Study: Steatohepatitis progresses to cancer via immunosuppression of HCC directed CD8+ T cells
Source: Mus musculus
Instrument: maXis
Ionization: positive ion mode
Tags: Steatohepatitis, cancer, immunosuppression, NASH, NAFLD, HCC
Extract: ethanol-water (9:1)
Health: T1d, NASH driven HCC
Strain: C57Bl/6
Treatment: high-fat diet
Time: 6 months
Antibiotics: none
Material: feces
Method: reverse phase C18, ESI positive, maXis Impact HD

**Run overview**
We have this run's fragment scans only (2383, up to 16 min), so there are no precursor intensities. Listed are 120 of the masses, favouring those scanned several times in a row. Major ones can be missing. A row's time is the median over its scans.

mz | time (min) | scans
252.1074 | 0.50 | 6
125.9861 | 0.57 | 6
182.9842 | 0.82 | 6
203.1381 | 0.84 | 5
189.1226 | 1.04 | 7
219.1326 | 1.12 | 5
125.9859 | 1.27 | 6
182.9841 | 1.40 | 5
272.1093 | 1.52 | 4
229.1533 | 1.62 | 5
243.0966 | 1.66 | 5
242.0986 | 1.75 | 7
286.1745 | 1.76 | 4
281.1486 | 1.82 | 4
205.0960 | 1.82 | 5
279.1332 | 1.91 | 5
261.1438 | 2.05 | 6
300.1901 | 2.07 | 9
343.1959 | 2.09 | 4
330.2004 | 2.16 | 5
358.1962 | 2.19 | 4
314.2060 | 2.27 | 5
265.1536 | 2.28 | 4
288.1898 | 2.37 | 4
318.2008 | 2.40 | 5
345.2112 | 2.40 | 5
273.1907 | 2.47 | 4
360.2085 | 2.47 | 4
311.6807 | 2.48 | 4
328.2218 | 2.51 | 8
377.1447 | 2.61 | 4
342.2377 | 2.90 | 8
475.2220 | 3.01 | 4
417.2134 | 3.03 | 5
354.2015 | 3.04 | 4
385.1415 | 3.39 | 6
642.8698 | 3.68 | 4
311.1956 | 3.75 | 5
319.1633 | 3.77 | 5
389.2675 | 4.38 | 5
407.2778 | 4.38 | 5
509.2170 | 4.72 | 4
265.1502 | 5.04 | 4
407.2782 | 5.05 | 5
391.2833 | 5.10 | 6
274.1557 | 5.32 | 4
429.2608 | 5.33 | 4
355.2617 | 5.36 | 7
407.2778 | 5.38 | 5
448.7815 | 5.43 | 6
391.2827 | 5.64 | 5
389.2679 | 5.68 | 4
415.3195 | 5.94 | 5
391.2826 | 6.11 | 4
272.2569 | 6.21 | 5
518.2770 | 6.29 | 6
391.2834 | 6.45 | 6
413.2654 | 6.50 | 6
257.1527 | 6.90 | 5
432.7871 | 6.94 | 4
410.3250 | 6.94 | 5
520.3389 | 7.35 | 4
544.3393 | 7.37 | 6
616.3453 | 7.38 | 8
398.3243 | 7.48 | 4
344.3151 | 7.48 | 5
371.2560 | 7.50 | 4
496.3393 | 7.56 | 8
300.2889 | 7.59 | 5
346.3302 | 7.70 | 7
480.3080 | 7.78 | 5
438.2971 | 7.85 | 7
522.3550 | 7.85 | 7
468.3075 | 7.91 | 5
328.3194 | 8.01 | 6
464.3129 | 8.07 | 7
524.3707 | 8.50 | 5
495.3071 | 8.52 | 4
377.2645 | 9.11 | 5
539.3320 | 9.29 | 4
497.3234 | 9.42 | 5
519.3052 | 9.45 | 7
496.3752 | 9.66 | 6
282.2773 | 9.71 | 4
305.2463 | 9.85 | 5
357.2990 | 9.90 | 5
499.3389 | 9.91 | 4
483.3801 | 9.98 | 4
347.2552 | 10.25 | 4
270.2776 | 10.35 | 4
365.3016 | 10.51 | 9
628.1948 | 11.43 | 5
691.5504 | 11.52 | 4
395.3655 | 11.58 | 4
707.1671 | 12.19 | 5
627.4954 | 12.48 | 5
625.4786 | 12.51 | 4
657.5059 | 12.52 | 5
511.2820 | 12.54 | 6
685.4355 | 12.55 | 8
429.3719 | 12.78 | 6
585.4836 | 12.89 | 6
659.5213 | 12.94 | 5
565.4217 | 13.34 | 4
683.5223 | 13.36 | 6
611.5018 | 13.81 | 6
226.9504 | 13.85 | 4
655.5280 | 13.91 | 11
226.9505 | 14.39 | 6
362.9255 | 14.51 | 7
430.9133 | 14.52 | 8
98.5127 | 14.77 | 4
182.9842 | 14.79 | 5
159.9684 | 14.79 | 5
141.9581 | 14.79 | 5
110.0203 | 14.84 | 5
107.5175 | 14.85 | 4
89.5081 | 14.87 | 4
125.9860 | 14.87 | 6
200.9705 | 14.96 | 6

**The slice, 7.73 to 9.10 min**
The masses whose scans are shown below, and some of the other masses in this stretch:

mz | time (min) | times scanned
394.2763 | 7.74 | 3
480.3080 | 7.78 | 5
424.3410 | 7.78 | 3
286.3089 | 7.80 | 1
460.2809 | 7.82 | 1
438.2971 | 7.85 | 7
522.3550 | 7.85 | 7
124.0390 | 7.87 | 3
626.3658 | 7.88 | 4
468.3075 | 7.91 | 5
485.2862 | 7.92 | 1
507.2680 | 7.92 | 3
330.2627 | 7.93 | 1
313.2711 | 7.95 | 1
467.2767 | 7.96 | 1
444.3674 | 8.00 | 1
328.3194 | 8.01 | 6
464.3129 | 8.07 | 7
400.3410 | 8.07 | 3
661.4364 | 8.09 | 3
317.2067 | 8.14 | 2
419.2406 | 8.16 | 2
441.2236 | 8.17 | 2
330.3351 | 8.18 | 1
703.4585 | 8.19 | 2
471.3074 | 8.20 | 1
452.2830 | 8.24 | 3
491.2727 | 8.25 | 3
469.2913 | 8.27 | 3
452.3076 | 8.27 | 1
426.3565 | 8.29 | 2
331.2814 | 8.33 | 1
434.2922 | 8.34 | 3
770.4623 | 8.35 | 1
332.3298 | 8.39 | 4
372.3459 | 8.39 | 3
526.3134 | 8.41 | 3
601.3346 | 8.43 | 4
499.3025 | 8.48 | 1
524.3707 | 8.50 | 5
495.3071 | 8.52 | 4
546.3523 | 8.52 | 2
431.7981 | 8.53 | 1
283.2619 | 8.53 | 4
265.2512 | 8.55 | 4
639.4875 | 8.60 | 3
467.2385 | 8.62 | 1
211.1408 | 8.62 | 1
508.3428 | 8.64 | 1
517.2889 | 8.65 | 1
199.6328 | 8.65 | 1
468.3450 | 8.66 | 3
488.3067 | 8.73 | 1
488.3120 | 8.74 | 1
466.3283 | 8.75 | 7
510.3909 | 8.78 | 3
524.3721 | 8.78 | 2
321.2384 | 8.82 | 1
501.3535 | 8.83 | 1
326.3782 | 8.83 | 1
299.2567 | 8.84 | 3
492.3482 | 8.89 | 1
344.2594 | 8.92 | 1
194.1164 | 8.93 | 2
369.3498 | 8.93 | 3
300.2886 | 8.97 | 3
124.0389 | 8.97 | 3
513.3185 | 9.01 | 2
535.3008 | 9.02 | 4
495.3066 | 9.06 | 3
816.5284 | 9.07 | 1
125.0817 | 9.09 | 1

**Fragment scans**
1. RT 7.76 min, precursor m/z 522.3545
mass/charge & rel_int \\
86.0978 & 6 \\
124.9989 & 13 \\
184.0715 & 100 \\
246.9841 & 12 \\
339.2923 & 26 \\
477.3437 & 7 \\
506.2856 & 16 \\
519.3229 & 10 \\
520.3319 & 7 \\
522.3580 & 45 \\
Ion formula C26H53NO7P+; adduct and structure open.

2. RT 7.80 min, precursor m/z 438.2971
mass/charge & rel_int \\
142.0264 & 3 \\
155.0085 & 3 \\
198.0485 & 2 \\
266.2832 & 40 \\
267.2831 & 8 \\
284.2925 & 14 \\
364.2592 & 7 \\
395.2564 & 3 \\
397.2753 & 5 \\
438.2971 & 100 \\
A weak lead: LPE O-16:1, C21H44NO6P, [M+H]+. This scan alone may not settle the call. Estimated probability 0.54.

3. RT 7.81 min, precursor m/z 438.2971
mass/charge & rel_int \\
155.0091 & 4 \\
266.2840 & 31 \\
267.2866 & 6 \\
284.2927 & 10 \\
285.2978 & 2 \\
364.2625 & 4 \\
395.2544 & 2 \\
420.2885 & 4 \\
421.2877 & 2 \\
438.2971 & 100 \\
A weak lead: LPE O-16:1, C21H44NO6P, [M+H]+. This scan alone may not settle the call. Estimated probability 0.54.

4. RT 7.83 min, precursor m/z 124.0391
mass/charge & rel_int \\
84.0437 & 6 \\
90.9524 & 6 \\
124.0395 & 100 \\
Ion formula probably C6H6NO2+. This scan alone may not settle the call.

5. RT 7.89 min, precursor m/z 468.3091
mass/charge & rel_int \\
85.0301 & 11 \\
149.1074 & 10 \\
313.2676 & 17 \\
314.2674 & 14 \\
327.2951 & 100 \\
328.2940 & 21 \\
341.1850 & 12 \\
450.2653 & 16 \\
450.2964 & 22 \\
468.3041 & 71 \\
Fragments with one fitting formula: 149.1074 C9H13N2+. Formula: undetermined. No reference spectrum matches.

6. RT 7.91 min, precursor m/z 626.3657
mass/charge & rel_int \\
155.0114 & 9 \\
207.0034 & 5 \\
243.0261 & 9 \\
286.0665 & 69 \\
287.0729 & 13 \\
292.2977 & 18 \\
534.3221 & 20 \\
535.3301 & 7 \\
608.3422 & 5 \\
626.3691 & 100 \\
Formula: undetermined. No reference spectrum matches.

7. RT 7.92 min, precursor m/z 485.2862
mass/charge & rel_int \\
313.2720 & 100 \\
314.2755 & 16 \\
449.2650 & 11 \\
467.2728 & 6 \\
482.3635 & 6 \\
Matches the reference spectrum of LPG 16:0: C22H45O9P, ion [M+H]+. Class: lysophosphatidylglycerol.

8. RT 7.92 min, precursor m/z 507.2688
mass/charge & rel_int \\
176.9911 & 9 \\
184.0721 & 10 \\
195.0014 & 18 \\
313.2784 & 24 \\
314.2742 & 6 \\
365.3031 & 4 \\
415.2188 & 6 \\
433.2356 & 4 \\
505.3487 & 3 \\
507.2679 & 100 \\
Elutes with scan 7, and the two masses fit one molecule, C22H45O9P, as [M+H]+ there and [M+Na]+ here. Going by this scan only: Formula: undetermined. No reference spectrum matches.

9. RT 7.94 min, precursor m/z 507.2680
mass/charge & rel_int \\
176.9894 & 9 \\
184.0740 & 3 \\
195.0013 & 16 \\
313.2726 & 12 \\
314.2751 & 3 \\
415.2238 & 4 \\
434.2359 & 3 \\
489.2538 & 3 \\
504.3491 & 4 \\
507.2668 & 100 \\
Appears at about the same time as scan 7, and together they fit one molecule, C22H45O9P, as [M+H]+ there and [M+Na]+ here. So this ion is probably C22H45NaO9P+.

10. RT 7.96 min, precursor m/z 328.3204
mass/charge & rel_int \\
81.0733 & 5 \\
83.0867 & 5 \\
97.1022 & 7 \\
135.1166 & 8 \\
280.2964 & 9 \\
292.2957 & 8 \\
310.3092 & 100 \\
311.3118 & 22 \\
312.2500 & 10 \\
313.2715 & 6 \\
Losses from the precursor: H2O to 310.3092. Ion C20H42NO2+, likely [M+H]+ of C20H41NO2; structure open. Estimated probability 0.83.

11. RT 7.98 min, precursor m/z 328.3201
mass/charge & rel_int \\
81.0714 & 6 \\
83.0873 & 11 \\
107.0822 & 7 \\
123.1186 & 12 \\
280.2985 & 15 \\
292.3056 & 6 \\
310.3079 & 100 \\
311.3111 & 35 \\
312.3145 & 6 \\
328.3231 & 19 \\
Ion C20H42NO2+, likely [M+H]+ of C20H41NO2; structure open.

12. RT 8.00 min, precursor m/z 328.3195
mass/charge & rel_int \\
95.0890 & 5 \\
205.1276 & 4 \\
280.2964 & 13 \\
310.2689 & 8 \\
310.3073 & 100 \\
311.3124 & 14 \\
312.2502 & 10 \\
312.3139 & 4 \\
Ion formula probably C20H42NO2+.

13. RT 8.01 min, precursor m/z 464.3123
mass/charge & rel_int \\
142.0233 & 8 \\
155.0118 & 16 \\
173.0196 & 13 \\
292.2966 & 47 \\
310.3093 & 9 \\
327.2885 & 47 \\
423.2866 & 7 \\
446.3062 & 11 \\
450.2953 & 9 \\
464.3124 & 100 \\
Ion formula C23H47NO6P+; adduct and structure open. This scan alone may not settle the call.

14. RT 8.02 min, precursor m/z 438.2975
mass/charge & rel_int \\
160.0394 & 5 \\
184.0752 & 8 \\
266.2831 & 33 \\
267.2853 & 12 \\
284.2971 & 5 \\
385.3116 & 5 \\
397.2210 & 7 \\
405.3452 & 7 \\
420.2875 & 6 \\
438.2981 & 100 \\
Losses from the precursor: H2O to 420.2875. Ion formula probably C23H45KNO4+. This ion alone may not settle the call.

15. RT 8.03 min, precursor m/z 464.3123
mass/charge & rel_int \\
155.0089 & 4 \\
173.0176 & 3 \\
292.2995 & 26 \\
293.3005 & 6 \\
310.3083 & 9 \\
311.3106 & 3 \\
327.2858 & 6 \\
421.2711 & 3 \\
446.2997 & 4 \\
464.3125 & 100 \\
Ion formula C23H47NO6P+; adduct and structure open. This scan alone may not settle the call.

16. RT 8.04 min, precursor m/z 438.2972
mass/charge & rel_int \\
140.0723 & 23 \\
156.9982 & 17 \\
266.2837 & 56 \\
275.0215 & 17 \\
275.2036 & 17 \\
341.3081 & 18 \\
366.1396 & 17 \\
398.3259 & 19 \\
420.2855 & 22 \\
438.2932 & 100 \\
Losses from the precursor: H2O to 420.2855. Formula: undetermined. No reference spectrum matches.

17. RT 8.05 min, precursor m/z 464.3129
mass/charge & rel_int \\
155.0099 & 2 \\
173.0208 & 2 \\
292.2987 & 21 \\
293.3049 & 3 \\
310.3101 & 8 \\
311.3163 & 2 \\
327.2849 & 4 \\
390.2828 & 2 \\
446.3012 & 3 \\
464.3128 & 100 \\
Losses from the precursor: H2O to 446.3012. A weak lead: LPE O-18:2, C23H46NO6P, [M+H]+. Estimated probability 0.56.

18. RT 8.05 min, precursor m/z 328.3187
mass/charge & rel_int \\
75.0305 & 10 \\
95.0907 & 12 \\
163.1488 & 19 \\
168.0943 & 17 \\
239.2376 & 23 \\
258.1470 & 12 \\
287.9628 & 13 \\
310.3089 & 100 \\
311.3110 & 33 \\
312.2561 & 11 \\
Losses from the precursor: H2O to 310.3089. Ion formula probably C20H42NO2+.

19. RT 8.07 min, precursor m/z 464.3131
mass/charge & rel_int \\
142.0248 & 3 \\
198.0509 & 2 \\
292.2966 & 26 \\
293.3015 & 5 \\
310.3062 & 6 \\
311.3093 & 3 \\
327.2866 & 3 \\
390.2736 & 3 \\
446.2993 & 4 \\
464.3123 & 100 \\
Ion formula C23H47NO6P+; adduct and structure open. This scan alone may not settle the call.

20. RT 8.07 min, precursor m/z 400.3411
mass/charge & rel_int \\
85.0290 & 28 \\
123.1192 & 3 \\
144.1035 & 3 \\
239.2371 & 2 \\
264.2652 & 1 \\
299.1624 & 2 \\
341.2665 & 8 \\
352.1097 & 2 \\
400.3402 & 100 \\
Ion formula C23H46NO4+; adduct and structure open. This scan alone may not settle the call. Estimated probability 0.97.

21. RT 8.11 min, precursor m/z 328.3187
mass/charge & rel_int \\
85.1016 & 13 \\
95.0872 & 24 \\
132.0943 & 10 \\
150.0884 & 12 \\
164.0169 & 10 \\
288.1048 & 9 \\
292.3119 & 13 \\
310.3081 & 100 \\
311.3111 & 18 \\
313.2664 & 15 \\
Losses from the precursor: H2O to 310.3081. Ion formula probably C20H42NO2+. This scan alone may not settle the call.

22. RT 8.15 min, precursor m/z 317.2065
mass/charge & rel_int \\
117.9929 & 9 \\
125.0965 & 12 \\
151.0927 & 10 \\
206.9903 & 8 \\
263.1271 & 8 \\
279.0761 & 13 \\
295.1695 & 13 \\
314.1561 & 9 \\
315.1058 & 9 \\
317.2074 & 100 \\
Ion formula probably C18H30NaO3+. This ion alone may not settle the call.

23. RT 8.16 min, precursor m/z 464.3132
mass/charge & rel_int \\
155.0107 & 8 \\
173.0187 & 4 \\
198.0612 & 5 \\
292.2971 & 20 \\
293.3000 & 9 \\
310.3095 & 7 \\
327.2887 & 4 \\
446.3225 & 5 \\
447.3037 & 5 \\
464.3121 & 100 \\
Peaks explained: 310.3095 C20H40NO+, 155.0107 C3H8O5P+. Ion formula C23H47NO6P+; adduct and structure open.

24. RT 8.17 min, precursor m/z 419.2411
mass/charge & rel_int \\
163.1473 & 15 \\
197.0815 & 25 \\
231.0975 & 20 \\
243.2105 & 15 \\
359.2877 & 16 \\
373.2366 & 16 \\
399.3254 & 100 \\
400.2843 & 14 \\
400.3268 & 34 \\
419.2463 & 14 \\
Losses from the precursor: CH2O2 to 373.2366, C6H8O6 to 243.2105. Ion formula probably C24H35O6+. This scan alone may not settle the call. Much of the strong signal is not assigned to this ion.

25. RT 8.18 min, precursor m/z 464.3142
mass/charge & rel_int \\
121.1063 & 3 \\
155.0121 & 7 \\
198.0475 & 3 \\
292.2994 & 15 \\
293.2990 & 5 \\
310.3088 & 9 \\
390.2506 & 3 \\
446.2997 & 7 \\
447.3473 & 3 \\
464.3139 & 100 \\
Ion formula C23H47NO6P+; adduct and structure open. This scan alone may not settle the call.

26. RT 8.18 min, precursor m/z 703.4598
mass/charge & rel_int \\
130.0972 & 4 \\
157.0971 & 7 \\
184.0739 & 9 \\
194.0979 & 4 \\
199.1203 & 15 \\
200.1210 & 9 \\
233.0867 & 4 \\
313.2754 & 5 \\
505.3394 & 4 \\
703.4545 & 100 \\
Fragments with one fitting formula: 157.0971 C7H13N2O2+, 130.0972 C5H12N3O+. Formula: undetermined. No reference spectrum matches.

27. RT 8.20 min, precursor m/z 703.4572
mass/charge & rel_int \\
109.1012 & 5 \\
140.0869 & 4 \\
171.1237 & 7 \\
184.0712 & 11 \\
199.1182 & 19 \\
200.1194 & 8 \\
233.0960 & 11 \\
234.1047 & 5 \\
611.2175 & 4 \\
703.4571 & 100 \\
Fragments with one fitting formula: 171.1237 C7H15N4O+, 109.1012 C8H13+. Formula: undetermined. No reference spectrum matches.

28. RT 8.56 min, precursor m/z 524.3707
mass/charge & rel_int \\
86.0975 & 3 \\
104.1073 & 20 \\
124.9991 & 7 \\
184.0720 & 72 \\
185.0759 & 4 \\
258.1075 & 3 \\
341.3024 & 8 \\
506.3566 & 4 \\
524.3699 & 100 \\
Level 3: LPC 18:0 | C26H54NO7P | [M+H]+.

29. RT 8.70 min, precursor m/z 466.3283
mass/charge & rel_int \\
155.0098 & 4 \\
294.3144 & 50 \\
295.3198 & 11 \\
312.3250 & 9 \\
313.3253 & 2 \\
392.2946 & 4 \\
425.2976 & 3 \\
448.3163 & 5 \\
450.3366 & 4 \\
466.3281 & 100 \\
Ion C23H49NO6P+, likely [M+H]+ of C23H48NO6P; structure open. Estimated probability 0.95. Likely class: Glycerophospholipids.
Ranked candidates for C23H48NO6P [M+H]+:
  CCCCCCCCC=CCCCCCCCCNCCOP(=O)(O)OCC(O)CO (in silico), p=9%
  something else, p=91%

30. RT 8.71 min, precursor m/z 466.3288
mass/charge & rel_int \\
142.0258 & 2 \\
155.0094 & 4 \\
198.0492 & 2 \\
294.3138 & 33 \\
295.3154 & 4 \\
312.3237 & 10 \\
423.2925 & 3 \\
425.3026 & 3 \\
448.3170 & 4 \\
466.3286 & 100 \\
Ion C23H49NO6P+, likely [M+H]+ of C23H48NO6P; structure open. Estimated probability 0.95. Likely class: Glycerophospholipids.
Ranked candidates for C23H48NO6P [M+H]+:
  CCCCCCCCC=CCCCCCCCCNCCOP(=O)(O)OCC(O)CO (in silico), p=9%
  something else, p=91%

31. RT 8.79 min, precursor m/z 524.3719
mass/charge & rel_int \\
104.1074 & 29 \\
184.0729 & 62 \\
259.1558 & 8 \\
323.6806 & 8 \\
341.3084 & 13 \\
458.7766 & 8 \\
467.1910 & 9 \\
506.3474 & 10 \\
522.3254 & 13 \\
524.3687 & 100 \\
Peaks explained: 184.0729 C5H15NO4P+, 104.1074 C5H14NO+. Lipid: LPC 18:0 (C26H54NO7P, [M+H]+).

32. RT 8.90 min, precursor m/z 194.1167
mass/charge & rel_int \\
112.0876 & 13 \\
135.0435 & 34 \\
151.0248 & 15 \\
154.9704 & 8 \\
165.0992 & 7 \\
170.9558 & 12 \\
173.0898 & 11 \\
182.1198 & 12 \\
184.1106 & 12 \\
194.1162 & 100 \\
Losses from the precursor: C3H9N to 135.0435. Ion formula probably C11H16NO2+.

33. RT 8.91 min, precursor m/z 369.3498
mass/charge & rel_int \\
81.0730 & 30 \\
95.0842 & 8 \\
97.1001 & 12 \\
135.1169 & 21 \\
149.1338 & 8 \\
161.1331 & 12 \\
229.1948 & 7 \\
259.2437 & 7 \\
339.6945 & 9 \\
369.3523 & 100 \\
Ion formula C27H45+; adduct and structure open. This scan alone may not settle the call.

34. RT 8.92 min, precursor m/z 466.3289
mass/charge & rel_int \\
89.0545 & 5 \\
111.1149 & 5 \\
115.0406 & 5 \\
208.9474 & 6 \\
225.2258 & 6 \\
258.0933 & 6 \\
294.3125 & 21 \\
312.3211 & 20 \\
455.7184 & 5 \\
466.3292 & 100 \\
Ion formula C23H49NO6P+; adduct and structure open. This scan alone may not settle the call.

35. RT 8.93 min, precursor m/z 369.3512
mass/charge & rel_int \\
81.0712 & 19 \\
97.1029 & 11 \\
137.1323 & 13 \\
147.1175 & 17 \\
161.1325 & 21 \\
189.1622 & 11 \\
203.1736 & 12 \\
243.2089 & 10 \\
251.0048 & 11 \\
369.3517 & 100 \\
Fragments: 161.1325 C12H17+, 147.1175 C11H15+, 137.1323 C10H17+. Ion formula probably C27H45+.

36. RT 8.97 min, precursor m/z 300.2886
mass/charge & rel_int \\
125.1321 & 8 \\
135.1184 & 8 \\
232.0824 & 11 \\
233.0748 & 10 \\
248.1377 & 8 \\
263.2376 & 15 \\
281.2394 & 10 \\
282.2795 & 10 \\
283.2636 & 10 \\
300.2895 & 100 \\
Peaks explained: 283.2636 C18H35O2+, 282.2795 C18H36NO+, 125.1321 C9H17+. Ion formula C18H38NO2+; adduct and structure open.

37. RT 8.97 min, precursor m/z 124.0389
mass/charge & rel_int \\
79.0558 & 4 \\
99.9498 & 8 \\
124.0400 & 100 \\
Ion formula probably C6H6NO2+. This scan alone may not settle the call.

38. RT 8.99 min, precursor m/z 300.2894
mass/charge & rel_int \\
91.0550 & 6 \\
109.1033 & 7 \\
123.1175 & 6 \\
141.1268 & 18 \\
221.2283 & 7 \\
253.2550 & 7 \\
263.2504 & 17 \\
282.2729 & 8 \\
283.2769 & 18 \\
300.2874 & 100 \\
Peaks explained: 141.1268 C9H17O+, 123.1175 C9H15+. Ion formula C18H38NO2+; adduct and structure open.

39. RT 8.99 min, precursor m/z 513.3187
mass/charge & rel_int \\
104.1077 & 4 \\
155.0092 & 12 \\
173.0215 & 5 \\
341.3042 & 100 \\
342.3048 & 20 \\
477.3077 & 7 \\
A weak lead: LPG 18:0, C24H49O9P, [M+H]+. This scan alone may not settle the call. Estimated probability 0.68.

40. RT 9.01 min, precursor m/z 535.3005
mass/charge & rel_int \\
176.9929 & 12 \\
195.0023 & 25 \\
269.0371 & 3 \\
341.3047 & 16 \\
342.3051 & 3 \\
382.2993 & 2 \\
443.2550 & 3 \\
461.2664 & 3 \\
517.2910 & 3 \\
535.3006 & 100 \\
Comes out with scan 39, and together they fit one molecule, C24H49O9P, as [M+H]+ there and [M+Na]+ here. Losses from the precursor: H2O to 517.2910. A weak lead: LPG 18:0, C24H49O9P, [M+Na]+. Estimated probability 0.58.

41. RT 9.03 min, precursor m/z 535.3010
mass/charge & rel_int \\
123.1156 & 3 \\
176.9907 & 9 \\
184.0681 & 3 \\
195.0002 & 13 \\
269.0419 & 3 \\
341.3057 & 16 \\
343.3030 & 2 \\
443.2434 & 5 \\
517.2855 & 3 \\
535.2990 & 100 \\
Appears at about the same time as scan 39, and the two masses fit one molecule, C24H49O9P, as [M+H]+ there and [M+Na]+ here. So this ion is probably C24H49NaO9P+.

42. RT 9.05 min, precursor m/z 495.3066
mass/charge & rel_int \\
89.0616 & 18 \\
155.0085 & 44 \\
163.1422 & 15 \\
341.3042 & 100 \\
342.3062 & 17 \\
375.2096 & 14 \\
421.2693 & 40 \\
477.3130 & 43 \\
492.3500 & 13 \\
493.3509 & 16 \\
Ion formula probably C24H48O8P+. This scan alone may not settle the call.

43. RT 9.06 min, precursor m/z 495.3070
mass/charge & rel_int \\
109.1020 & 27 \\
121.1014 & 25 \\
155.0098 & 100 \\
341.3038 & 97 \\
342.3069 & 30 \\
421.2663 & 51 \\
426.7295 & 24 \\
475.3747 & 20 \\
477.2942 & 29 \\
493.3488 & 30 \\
Ion formula probably C24H48O8P+. This scan alone may not settle the call.

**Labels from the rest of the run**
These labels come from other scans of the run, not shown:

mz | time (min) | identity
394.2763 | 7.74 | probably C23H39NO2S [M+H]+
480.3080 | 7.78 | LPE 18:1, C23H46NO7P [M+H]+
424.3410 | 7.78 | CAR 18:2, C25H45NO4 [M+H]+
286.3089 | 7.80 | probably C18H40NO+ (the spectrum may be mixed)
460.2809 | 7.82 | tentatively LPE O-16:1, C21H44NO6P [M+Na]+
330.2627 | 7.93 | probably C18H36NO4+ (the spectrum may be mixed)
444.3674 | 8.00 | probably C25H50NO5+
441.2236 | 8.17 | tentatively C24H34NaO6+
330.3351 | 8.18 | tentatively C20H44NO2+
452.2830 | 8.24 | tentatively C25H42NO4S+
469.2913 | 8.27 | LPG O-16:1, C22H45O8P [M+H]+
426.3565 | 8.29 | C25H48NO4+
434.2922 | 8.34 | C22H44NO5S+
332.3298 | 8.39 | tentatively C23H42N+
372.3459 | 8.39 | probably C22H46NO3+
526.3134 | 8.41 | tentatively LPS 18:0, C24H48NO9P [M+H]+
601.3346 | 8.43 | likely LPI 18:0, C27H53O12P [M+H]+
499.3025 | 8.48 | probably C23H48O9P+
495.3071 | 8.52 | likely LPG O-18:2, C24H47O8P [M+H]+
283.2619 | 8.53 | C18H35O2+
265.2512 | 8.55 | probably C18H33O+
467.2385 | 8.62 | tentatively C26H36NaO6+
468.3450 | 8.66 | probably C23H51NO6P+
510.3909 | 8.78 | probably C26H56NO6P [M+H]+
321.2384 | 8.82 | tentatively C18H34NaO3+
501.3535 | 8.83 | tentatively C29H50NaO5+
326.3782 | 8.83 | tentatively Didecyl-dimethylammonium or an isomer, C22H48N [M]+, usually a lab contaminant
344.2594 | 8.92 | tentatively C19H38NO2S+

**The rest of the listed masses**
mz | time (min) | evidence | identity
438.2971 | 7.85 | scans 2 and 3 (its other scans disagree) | tentatively LPE O-16:1, C21H44NO6P [M+H]+
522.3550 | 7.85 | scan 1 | probably C26H53NO7P+
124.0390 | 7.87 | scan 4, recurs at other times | tentatively C6H6NO2+ (perhaps background, or a peak's tail)
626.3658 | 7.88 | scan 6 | unknown
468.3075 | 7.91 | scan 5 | unknown
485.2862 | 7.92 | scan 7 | putatively LPG 16:0, C22H45O9P [M+H]+
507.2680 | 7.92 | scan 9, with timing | probably [M+Na]+ of the molecule that gives 485.2862 (putatively LPG 16:0)
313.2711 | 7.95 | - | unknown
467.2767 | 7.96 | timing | probably [M+H-H2O]+ of the molecule that gives 485.2862 (putatively LPG 16:0)
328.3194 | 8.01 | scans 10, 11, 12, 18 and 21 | probably C20H41NO2 [M+H]+
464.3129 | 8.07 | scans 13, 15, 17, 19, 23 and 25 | tentatively LPE O-18:2, C23H46NO6P [M+H]+
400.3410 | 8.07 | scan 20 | probably C23H46NO4+
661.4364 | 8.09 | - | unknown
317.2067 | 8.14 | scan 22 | tentatively C18H30NaO3+
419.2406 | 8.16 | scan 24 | tentatively C24H35O6+ (the spectrum may be mixed)
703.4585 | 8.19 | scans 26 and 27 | unknown
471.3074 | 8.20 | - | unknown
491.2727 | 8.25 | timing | probably [M+Na]+ of the molecule that gives 469.2913 (LPG O-16:1)
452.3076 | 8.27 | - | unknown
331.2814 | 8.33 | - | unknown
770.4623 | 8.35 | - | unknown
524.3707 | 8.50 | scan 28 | LPC 18:0, C26H54NO7P [M+H]+
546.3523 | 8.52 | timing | probably [M+Na]+ of the molecule that gives 524.3707 (LPC 18:0)
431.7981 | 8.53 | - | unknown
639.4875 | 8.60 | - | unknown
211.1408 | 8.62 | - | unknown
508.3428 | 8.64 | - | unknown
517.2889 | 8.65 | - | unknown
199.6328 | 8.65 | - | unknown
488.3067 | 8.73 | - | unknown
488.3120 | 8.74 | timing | probably [M+Na]+ of the molecule that gives 466.3283 (C23H48NO6P)
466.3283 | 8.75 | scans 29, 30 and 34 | probably C23H48NO6P [M+H]+
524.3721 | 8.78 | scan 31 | LPC 18:0, C26H54NO7P [M+H]+
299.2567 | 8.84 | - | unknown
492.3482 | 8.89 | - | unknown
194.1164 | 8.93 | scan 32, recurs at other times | tentatively C11H16NO2+ (perhaps background, or a peak's tail)
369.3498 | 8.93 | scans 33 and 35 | probably C27H45+
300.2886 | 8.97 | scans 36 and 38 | probably C18H38NO2+
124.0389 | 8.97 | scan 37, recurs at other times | tentatively C6H6NO2+ (perhaps background, or a peak's tail)
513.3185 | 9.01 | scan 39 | tentatively LPG 18:0, C24H49O9P [M+H]+
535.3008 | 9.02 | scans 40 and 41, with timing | probably [M+Na]+ of the molecule that gives 513.3185 (tentatively LPG 18:0)
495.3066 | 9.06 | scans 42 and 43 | tentatively C24H48O8P+
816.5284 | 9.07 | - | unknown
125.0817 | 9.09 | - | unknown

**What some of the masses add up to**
- At 7.92 min, 3 masses probably come from one molecule, putatively LPG 16:0 (C22H45O9P): 485.2862 [M+H]+, 507.2680 [M+Na]+ and 467.2767 [M+H-H2O]+.
- At 8.27 min, 2 masses probably come from one molecule, LPG O-16:1 (C22H45O8P): 469.2913 [M+H]+ and 491.2727 [M+Na]+.
- At 8.50 min, 2 masses probably come from one molecule, LPC 18:0 (C26H54NO7P): 524.3707 [M+H]+ and 546.3523 [M+Na]+.
- At 8.75 min, 2 masses probably come from one molecule, C23H48NO6P: 466.3283 [M+H]+ and 488.3120 [M+Na]+.
- At 9.01 min, 2 masses probably come from one molecule, tentatively LPG 18:0 (C24H49O9P): 513.3185 [M+H]+ and 535.3008 [M+Na]+.